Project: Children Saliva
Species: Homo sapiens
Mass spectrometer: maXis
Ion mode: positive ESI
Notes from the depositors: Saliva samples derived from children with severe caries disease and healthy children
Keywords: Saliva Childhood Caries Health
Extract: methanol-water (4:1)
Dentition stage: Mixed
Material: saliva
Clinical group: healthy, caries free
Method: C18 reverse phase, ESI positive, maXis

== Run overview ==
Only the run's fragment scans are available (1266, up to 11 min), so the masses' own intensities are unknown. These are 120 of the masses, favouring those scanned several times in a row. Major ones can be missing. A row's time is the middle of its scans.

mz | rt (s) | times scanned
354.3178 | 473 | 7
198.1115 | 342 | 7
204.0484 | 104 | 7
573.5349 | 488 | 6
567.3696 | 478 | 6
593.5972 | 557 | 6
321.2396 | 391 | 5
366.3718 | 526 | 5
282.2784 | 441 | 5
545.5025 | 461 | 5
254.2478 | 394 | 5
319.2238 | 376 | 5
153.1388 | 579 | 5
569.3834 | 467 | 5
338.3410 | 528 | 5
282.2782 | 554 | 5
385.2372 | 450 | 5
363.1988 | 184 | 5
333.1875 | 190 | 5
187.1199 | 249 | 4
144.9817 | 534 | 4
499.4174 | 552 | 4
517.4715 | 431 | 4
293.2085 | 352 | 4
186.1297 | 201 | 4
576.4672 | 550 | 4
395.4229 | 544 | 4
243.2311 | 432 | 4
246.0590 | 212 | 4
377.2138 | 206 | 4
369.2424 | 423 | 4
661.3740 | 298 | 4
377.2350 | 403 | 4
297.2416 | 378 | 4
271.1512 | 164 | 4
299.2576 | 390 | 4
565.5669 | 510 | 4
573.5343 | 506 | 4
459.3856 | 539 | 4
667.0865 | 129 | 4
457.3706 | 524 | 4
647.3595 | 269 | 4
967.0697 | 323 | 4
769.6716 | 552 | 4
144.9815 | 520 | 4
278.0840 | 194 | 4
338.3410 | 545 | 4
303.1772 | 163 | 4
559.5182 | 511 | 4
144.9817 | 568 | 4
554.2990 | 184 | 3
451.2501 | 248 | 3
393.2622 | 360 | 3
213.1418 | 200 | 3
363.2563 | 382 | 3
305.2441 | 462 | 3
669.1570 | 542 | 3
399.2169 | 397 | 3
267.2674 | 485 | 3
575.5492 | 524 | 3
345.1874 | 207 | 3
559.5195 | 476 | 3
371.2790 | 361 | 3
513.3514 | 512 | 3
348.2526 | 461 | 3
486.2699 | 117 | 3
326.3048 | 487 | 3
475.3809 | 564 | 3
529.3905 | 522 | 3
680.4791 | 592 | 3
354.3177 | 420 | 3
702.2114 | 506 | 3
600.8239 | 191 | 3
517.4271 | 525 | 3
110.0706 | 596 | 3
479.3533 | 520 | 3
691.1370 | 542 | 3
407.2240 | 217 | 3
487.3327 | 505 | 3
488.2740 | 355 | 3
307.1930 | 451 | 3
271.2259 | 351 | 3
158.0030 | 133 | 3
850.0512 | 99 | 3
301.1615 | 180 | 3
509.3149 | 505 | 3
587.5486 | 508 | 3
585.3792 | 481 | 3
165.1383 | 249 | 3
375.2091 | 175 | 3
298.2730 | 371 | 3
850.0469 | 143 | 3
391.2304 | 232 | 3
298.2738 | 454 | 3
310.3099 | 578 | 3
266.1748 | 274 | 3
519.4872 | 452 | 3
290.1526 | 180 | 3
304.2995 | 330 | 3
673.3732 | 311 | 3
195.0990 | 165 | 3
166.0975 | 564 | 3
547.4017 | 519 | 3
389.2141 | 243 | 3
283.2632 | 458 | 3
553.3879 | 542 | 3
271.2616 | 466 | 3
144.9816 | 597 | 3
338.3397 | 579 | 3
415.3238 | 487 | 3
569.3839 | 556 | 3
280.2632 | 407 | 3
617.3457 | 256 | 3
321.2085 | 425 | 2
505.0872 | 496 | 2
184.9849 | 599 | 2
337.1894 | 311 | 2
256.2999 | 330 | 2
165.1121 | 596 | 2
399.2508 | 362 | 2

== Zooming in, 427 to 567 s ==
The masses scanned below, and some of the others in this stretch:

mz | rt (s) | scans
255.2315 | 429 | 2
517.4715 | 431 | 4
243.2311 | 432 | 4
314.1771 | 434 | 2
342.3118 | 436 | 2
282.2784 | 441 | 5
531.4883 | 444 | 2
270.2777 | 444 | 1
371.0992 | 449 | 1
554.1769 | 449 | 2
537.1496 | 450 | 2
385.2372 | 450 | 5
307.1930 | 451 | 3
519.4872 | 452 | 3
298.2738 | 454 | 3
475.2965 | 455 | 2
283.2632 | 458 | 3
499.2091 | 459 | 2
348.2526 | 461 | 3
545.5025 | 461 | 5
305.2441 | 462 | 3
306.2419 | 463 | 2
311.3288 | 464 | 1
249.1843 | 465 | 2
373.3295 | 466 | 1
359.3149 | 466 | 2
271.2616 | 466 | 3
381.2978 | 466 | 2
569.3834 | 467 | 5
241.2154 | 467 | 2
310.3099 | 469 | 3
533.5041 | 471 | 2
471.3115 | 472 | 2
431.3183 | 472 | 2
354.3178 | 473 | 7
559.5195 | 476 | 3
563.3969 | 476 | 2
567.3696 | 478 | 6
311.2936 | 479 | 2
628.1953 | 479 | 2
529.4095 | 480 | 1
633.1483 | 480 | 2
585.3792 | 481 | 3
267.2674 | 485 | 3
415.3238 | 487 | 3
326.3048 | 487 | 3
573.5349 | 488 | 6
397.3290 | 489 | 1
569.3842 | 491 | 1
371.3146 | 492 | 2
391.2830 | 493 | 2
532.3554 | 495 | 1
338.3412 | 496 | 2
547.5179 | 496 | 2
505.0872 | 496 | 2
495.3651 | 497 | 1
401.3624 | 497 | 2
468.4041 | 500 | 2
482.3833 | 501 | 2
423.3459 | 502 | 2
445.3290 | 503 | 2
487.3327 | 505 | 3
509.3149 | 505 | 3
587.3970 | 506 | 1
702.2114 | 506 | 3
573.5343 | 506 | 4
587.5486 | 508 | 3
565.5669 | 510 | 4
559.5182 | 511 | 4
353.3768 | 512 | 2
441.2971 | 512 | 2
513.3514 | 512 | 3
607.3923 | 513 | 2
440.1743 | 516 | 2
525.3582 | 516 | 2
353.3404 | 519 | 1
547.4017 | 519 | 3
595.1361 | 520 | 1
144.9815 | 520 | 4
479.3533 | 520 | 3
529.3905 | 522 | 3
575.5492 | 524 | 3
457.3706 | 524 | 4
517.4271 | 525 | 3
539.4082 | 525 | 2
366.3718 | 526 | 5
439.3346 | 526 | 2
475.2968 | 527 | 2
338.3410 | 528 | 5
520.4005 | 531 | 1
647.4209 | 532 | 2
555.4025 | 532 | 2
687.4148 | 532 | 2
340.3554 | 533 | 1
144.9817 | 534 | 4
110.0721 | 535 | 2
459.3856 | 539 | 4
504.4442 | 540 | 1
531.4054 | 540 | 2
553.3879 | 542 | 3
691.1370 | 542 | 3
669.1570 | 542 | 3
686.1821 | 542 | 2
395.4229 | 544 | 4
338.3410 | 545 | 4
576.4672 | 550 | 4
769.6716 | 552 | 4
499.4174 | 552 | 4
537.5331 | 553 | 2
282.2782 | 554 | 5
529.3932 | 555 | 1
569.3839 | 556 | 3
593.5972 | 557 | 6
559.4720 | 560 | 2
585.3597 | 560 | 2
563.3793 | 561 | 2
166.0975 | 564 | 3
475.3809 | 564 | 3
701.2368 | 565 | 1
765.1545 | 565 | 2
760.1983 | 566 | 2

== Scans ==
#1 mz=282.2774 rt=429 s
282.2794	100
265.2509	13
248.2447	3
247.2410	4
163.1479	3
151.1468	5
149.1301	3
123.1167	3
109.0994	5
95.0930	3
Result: Composition C18H36NO+; not identified further. A better scan would help confirm this.

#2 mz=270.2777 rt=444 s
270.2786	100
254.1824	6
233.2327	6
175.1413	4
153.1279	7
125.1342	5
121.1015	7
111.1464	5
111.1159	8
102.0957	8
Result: Best ion formula, uncertain: C17H36NO+. A better scan would help confirm this.

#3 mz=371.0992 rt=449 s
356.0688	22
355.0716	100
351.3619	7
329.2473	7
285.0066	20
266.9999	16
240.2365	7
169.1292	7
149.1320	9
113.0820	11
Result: Reads as siloxane background ion. A better scan would help confirm this.

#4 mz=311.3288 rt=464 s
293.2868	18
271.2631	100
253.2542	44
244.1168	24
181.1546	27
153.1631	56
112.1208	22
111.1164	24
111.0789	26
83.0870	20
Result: Fragments with one fitting formula: 153.1631 C11H21+, 111.1164 C8H15+.

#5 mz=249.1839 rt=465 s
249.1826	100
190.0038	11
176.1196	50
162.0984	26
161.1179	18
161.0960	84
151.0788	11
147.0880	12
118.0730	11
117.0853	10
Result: Unknown.

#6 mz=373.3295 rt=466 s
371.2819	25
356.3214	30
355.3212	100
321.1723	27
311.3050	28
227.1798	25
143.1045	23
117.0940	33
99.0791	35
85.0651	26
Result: Composition C22H45O4+; not identified further. A better scan would help confirm this. Much of the strong signal is not assigned to this ion.

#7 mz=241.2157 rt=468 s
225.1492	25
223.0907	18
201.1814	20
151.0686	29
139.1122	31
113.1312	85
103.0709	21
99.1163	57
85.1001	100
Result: Composition C15H29O2+; not identified further. A better scan would help confirm this.
Annotated peaks:
- 85.1001 C6H13+
- 99.1163 C7H15+
- 113.1312 C8H17+
- 139.1122 C9H15O+

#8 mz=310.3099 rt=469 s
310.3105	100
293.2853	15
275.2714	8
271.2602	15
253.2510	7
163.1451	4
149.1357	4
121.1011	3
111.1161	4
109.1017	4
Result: Best ion formula, uncertain: C20H40NO+.
Annotated peaks:
- 109.1017 C8H13+
- 111.1161 C8H15+
- 121.1011 C9H13+
- 253.2510 C17H33O+ loss of C3H7N
- 275.2714 C20H35+ loss of H2O + NH3
- 293.2853 C20H37O+ loss of NH3
- 310.3105 C20H40NO+ (precursor)

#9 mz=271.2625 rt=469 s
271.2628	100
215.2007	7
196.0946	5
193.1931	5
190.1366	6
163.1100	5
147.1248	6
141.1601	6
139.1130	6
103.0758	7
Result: Best ion formula, uncertain: C17H35O2+. A better scan would help confirm this.

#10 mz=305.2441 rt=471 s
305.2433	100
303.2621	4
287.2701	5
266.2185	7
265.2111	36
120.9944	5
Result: Best ion formula, uncertain: C18H34NaO2+. This ion alone may not settle the call.

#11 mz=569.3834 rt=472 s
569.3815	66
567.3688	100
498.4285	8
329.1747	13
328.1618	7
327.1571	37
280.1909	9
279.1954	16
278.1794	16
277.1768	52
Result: Best ion formula, uncertain: C35H53O6+. A better scan would help confirm this.

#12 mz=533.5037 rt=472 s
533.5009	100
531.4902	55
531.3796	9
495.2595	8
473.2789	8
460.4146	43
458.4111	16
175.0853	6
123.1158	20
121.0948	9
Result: Candidate ion formulas, none certain: C34H65N2O2+ 0.46.

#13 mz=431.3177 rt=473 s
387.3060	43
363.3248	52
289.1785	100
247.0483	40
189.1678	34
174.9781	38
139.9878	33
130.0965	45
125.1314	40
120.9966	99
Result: Fragments with one fitting formula: 130.0965 C5H12N3O+, 125.1314 C9H17+.

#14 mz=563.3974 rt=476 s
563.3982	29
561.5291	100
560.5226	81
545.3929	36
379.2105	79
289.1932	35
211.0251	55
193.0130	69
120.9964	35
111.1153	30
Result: Best ion formula, uncertain: C33H55O7+. A better scan would help confirm this. Much of the strong signal is not assigned to this ion.

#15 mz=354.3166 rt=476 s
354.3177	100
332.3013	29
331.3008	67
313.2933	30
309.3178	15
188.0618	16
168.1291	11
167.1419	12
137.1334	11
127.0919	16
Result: Fragments with one fitting formula: 137.1334 C10H17+.

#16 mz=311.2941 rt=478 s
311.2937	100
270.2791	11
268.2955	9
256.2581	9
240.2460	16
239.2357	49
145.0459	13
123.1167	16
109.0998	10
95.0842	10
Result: Likely formula C20H38O2 ([M+H]+, ion C20H39O2+).

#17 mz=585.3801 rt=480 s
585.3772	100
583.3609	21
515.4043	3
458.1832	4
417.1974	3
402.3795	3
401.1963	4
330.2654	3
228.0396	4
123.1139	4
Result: Best ion formula, uncertain: C30H58NaO7S+. This ion alone may not settle the call.

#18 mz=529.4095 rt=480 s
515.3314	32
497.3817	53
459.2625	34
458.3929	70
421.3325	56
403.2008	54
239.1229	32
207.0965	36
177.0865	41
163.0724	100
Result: Neutral losses: CH4O to 497.3817.

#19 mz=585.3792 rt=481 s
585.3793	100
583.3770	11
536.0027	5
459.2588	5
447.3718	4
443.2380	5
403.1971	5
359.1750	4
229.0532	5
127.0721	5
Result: Best ion formula, uncertain: C30H58NaO7S+. This ion alone may not settle the call.

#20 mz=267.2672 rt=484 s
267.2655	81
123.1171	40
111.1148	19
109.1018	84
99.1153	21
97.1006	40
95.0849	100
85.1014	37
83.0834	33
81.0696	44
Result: Fragments with one fitting formula: 123.1171 C9H15+, 109.1018 C8H13+, 97.1006 C7H13+, 95.0849 C7H11+, 85.1014 C6H13+, 81.0696 C6H9+. Candidate ion formulas, none certain: C18H35O+ 0.49.

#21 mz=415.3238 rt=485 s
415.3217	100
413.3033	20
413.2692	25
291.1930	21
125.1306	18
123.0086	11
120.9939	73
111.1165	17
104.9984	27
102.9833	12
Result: Best ion formula, uncertain: C27H43O3+. A better scan would help confirm this.

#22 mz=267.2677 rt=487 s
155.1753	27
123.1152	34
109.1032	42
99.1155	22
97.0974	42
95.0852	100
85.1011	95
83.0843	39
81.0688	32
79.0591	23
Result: Composition C18H35O+; not identified further. A better scan would help confirm this.

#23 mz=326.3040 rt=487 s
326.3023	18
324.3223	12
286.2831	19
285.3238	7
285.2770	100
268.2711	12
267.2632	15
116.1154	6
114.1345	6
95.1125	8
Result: Composition C20H40NO2+; not identified further. A better scan would help confirm this.
Annotated peaks:
- 285.2770 C18H37O2+ loss of C2H3N
- 326.3023 C20H40NO2+ (precursor)

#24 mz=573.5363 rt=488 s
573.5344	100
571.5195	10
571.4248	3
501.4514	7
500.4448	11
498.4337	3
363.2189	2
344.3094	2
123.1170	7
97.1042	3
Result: Fragments with one fitting formula: 123.1170 C9H15+. Candidate ion formulas, none certain: C37H69N2O2+ 0.37.

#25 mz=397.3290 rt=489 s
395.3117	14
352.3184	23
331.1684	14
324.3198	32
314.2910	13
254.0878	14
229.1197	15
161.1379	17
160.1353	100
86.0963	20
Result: Fragments with one fitting formula: 86.0963 C5H12N+. Commonly read as 86.0963 (leucine or isoleucine immonium), though other structures fit.

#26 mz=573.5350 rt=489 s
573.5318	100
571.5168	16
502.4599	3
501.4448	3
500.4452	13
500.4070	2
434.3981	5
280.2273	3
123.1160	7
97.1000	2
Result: Candidate ion formulas, none certain: C37H69N2O2+ 0.56. If C37H69N2O2+: fragment formulas: 502.4599 C33H60NO2+, 500.4452 C33H58NO2+, 434.3981 C28H52NO2+, 280.2273 C17H30NO2+, 123.1160 C9H15+, 97.1000 C7H13+.

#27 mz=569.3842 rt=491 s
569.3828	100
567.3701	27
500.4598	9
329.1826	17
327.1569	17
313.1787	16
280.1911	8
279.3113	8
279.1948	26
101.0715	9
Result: Fragments with one fitting formula: 101.0715 C4H9N2O+.

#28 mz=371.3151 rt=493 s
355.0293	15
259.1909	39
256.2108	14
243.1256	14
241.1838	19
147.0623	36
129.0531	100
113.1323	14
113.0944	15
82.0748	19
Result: Composition C22H43O4+; not identified further. Much of the strong signal is not assigned to this ion.

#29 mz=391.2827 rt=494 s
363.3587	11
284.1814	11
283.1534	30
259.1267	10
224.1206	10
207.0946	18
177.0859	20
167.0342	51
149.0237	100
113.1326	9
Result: Likely formula C24H38O4 ([M+H]+, ion C24H39O4+). Likely class: Benzene and substituted derivatives.
Annotated peaks:
- 113.1326 C8H17+
- 149.0237 C8H5O3+
- 167.0342 C8H7O4+

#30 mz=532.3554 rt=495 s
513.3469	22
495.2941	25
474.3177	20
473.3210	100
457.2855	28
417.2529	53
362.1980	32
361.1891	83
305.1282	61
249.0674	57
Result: Unknown.

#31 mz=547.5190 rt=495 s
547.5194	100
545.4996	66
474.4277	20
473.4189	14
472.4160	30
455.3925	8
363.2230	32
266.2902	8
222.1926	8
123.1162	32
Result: Best ion formula, uncertain: C35H67N2O2+. A better scan would help confirm this.

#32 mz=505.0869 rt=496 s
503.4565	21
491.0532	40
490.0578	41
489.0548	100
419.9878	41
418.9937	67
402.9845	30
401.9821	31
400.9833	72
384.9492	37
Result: No annotation.

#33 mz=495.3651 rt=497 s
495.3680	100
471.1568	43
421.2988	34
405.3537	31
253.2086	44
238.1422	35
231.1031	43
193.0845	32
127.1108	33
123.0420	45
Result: Best ion formula, uncertain: C29H51O6+. A better scan would help confirm this. Much of the strong signal is not assigned to this ion.

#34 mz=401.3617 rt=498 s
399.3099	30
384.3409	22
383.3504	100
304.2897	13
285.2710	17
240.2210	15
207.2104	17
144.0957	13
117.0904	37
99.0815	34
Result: Best ion formula, uncertain: C24H49O4+.
Annotated peaks:
- 99.0815 C6H11O+
- 117.0904 C6H13O2+
- 207.2104 C15H27+
- 383.3504 C24H47O3+ loss of H2O

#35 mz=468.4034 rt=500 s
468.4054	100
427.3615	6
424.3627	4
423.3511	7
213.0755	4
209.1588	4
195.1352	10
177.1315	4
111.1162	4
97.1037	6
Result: Best ion formula, uncertain: C28H54NO4+. A better scan would help confirm this.

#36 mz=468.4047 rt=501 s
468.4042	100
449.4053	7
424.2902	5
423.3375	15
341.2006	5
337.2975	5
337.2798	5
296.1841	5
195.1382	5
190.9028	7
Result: Best ion formula, uncertain: C28H54NO4+. A better scan would help confirm this.

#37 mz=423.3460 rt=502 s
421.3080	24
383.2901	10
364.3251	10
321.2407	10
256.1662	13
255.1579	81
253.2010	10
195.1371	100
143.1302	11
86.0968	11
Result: Fragments with one fitting formula: 86.0968 C5H12N+.

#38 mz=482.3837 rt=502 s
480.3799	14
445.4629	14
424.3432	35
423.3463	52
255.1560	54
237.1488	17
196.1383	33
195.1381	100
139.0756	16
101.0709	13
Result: Best ion formula, uncertain: C28H52NO5+. A better scan would help confirm this. Much of the strong signal is not assigned to this ion.

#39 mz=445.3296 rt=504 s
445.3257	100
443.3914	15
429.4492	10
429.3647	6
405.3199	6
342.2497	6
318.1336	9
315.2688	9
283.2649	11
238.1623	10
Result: Best ion formula, uncertain: C26H46NaO4+. This ion alone may not settle the call.

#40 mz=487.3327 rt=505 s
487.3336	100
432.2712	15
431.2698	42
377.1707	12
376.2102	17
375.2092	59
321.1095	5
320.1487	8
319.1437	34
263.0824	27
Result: Likely formula C30H47O3P ([M+H]+, ion C30H48O3P+). Likely class: Benzene and substituted derivatives. A better scan would help confirm this.
Annotated peaks:
- 263.0824 C14H16O3P+
- 319.1437 C18H24O3P+
- 375.2092 C22H32O3P+
- 431.2698 C26H40O3P+ loss of C4H8
- 487.3336 C30H48O3P+ (precursor)
Candidates for C30H47O3P [M+H]+, with the chance of each:
- CCP(=O)(Oc1ccc(C(C)(C)C)cc1C(C)(C)C)Oc1ccc(C(C)(C)C)cc1C(C)(C)C (in silico) (10%)
- bis(2,4-ditert-butylphenyl) ethyl phosphite, CCOP(Oc1ccc(C(C)(C)C)cc1C(C)(C)C)Oc1ccc(C(C)(C)C)cc1C(C)(C)C (4%)
- bis(2,4-ditert-butyl-6-methylphenyl) hydrogen phosphite, Cc1cc(C(C)(C)C)cc(C(C)(C)C)c1OP(O)Oc1c(C)cc(C(C)(C)C)cc1C(C)(C)C (3%)
- none of these (83%)

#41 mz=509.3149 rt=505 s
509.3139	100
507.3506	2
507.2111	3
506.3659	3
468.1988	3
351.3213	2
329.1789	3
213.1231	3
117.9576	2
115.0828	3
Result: Appears at about the same time as scan 40, and together they fit one molecule, C30H47O3P, as [M+H]+ there and [M+Na]+ here. So this ion is probably C30H47NaO3P+.

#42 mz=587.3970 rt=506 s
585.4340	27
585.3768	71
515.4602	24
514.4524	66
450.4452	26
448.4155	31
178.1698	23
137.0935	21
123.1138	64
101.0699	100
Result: Fragments with one fitting formula: 101.0699 C4H9N2O+.

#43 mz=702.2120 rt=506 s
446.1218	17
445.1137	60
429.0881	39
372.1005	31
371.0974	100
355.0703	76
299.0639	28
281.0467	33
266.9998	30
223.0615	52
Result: Reads as siloxane background ion.

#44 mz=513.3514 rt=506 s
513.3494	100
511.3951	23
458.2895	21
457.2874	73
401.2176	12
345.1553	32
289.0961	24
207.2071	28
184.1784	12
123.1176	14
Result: Neutral losses: C4H8 to 457.2874. Fragments with one fitting formula: 123.1176 C9H15+.

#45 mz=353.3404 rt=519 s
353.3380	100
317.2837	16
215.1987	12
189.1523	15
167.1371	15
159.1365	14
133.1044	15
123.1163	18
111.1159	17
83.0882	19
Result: Fragments with one fitting formula: 123.1163 C9H15+, 111.1159 C8H15+.

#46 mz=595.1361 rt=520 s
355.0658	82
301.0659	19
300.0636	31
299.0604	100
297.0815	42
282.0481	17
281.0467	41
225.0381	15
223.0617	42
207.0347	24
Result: Reads as siloxane background ion. A better scan would help confirm this.

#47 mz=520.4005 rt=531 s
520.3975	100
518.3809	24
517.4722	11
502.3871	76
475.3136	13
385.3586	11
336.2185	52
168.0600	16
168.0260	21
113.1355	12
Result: Best ion formula, uncertain: C31H54NO5+.

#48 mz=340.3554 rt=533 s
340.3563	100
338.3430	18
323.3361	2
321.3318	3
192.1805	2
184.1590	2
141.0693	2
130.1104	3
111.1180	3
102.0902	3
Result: Best ion formula, uncertain: C22H46NO+. A better scan would help confirm this.

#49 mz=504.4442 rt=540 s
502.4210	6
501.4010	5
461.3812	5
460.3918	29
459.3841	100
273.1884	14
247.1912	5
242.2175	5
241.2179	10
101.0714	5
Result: Neutral losses: C2H7N to 459.3841. Fragments with one fitting formula: 101.0714 C4H9N2O+. Candidate ion formulas, none certain: C32H58NO3+ 0.18.

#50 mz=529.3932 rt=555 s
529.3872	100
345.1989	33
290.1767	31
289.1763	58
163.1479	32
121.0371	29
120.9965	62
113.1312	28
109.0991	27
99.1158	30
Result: Fragments with one fitting formula: 163.1479 C12H19+, 99.1158 C7H15+.

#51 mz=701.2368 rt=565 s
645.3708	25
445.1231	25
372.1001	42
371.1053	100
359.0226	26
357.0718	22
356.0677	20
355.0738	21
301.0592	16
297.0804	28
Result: Candidate ion formulas, none certain: C41H32F3N4O4+ 0.35.

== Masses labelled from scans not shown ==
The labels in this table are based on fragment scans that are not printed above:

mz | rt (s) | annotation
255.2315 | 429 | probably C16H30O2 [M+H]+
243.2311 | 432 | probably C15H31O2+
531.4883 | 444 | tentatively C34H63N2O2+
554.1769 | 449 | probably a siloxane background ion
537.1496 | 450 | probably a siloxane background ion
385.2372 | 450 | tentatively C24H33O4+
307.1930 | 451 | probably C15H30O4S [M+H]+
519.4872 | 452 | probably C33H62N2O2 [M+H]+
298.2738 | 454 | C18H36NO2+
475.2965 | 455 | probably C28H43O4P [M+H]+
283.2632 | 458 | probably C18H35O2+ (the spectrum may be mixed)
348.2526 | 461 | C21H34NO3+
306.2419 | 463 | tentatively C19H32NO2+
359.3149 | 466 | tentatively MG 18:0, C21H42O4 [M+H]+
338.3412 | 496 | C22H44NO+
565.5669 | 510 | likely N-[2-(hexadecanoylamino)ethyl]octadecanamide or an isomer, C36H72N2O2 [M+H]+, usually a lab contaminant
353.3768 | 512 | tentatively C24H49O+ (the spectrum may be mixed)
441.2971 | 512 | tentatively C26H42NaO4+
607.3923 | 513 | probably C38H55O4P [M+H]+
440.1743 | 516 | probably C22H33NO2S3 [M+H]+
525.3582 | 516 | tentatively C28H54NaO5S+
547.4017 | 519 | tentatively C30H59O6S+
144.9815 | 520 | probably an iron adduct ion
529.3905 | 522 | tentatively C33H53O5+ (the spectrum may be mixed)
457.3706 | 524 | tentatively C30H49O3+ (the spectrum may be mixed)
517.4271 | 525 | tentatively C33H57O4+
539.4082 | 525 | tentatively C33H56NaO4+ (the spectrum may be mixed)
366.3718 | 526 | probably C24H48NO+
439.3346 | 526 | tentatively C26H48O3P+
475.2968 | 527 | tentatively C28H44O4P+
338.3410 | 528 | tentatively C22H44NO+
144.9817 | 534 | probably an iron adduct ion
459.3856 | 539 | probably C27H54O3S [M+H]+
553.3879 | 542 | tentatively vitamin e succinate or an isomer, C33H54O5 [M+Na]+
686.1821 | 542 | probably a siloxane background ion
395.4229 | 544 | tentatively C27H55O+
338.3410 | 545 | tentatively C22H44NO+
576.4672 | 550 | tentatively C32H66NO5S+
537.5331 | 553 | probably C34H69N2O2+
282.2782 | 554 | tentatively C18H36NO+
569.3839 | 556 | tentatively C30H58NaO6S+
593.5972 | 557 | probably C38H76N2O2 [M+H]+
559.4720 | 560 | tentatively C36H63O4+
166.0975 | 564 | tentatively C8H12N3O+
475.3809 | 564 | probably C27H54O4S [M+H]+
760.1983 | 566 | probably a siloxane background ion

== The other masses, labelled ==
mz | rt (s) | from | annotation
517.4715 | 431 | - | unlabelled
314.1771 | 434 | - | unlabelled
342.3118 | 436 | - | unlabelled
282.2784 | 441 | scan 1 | probably C18H36NO+
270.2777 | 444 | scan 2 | tentatively C17H36NO+
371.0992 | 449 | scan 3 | probably a siloxane background ion
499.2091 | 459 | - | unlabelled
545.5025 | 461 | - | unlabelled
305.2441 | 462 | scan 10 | tentatively C18H34NaO2+
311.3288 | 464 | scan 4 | unlabelled
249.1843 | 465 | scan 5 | unlabelled
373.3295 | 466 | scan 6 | probably C22H45O4+ (the spectrum may be mixed)
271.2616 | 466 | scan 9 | tentatively C17H35O2+
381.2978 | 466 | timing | probably [M+Na]+ of the molecule that gives 359.3149 (tentatively MG 18:0)
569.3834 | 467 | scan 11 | tentatively C35H53O6+
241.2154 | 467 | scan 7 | probably C15H29O2+
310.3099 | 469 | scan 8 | tentatively C20H40NO+
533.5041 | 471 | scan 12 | unlabelled
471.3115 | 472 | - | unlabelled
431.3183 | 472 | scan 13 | unlabelled
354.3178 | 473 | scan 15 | unlabelled
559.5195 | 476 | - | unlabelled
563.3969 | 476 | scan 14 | tentatively C33H55O7+ (the spectrum may be mixed)
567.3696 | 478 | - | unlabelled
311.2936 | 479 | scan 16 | probably C20H38O2 [M+H]+
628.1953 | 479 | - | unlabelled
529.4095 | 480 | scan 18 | unlabelled
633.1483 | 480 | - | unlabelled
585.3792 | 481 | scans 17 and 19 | tentatively C30H58NaO7S+
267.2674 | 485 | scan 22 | probably C18H35O+
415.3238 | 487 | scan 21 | tentatively C27H43O3+
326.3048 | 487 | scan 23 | probably C20H40NO2+
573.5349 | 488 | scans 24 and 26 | unlabelled
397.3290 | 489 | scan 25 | unlabelled
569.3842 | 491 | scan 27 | unlabelled
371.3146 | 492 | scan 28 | probably C22H43O4+ (the spectrum may be mixed)
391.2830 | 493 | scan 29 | probably C24H38O4 [M+H]+
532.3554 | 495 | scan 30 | unlabelled
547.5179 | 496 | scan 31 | tentatively C35H67N2O2+
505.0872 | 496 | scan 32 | unlabelled
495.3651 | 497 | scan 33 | tentatively C29H51O6+ (the spectrum may be mixed)
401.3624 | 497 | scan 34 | tentatively C24H49O4+
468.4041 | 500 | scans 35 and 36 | tentatively C28H54NO4+
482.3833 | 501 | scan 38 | tentatively C28H52NO5+ (the spectrum may be mixed)
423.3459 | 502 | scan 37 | unlabelled
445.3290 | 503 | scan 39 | tentatively C26H46NaO4+
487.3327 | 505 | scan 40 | probably C30H47O3P [M+H]+
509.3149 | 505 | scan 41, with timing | probably [M+Na]+ of the molecule that gives 487.3327 (C30H47O3P)
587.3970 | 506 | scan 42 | unlabelled
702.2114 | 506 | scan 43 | probably a siloxane background ion
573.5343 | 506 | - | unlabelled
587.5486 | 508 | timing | probably [M+Na]+ of the molecule that gives 565.5669 (likely N-[2-(hexadecanoylamino)ethyl]octadecanamide or an isomer), usually a lab contaminant
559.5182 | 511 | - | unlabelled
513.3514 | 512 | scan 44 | unlabelled
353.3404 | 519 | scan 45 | unlabelled
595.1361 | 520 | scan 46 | probably a siloxane background ion
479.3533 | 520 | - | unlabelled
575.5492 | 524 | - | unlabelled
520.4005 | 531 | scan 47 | tentatively C31H54NO5+
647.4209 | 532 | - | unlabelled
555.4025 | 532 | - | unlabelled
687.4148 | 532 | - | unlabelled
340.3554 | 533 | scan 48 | tentatively C22H46NO+
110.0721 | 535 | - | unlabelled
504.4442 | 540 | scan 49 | unlabelled
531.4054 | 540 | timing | probably [M+H]+ of the molecule that gives 553.3879 (tentatively vitamin e succinate or an isomer)
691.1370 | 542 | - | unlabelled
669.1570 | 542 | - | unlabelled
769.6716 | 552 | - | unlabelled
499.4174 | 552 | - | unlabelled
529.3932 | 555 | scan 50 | unlabelled
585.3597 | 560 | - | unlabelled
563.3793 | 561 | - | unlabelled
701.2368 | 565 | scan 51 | unlabelled
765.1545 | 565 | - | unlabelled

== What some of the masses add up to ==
- At 466 s, 2 masses probably come from one molecule, tentatively MG 18:0 (C21H42O4): 359.3149 [M+H]+ and 381.2978 [M+Na]+.
- At 505 s, 2 masses probably come from one molecule, C30H47O3P: 487.3327 [M+H]+ and 509.3149 [M+Na]+.
- At 510 s, 2 masses probably come from one molecule, likely N-[2-(hexadecanoylamino)ethyl]octadecanamide or an isomer (C36H72N2O2), usually a lab contaminant: 565.5669 [M+H]+ and 587.5486 [M+Na]+.
- At 542 s, 2 masses probably come from one molecule, tentatively vitamin e succinate or an isomer (C33H54O5): 553.3879 [M+Na]+ and 531.4054 [M+H]+.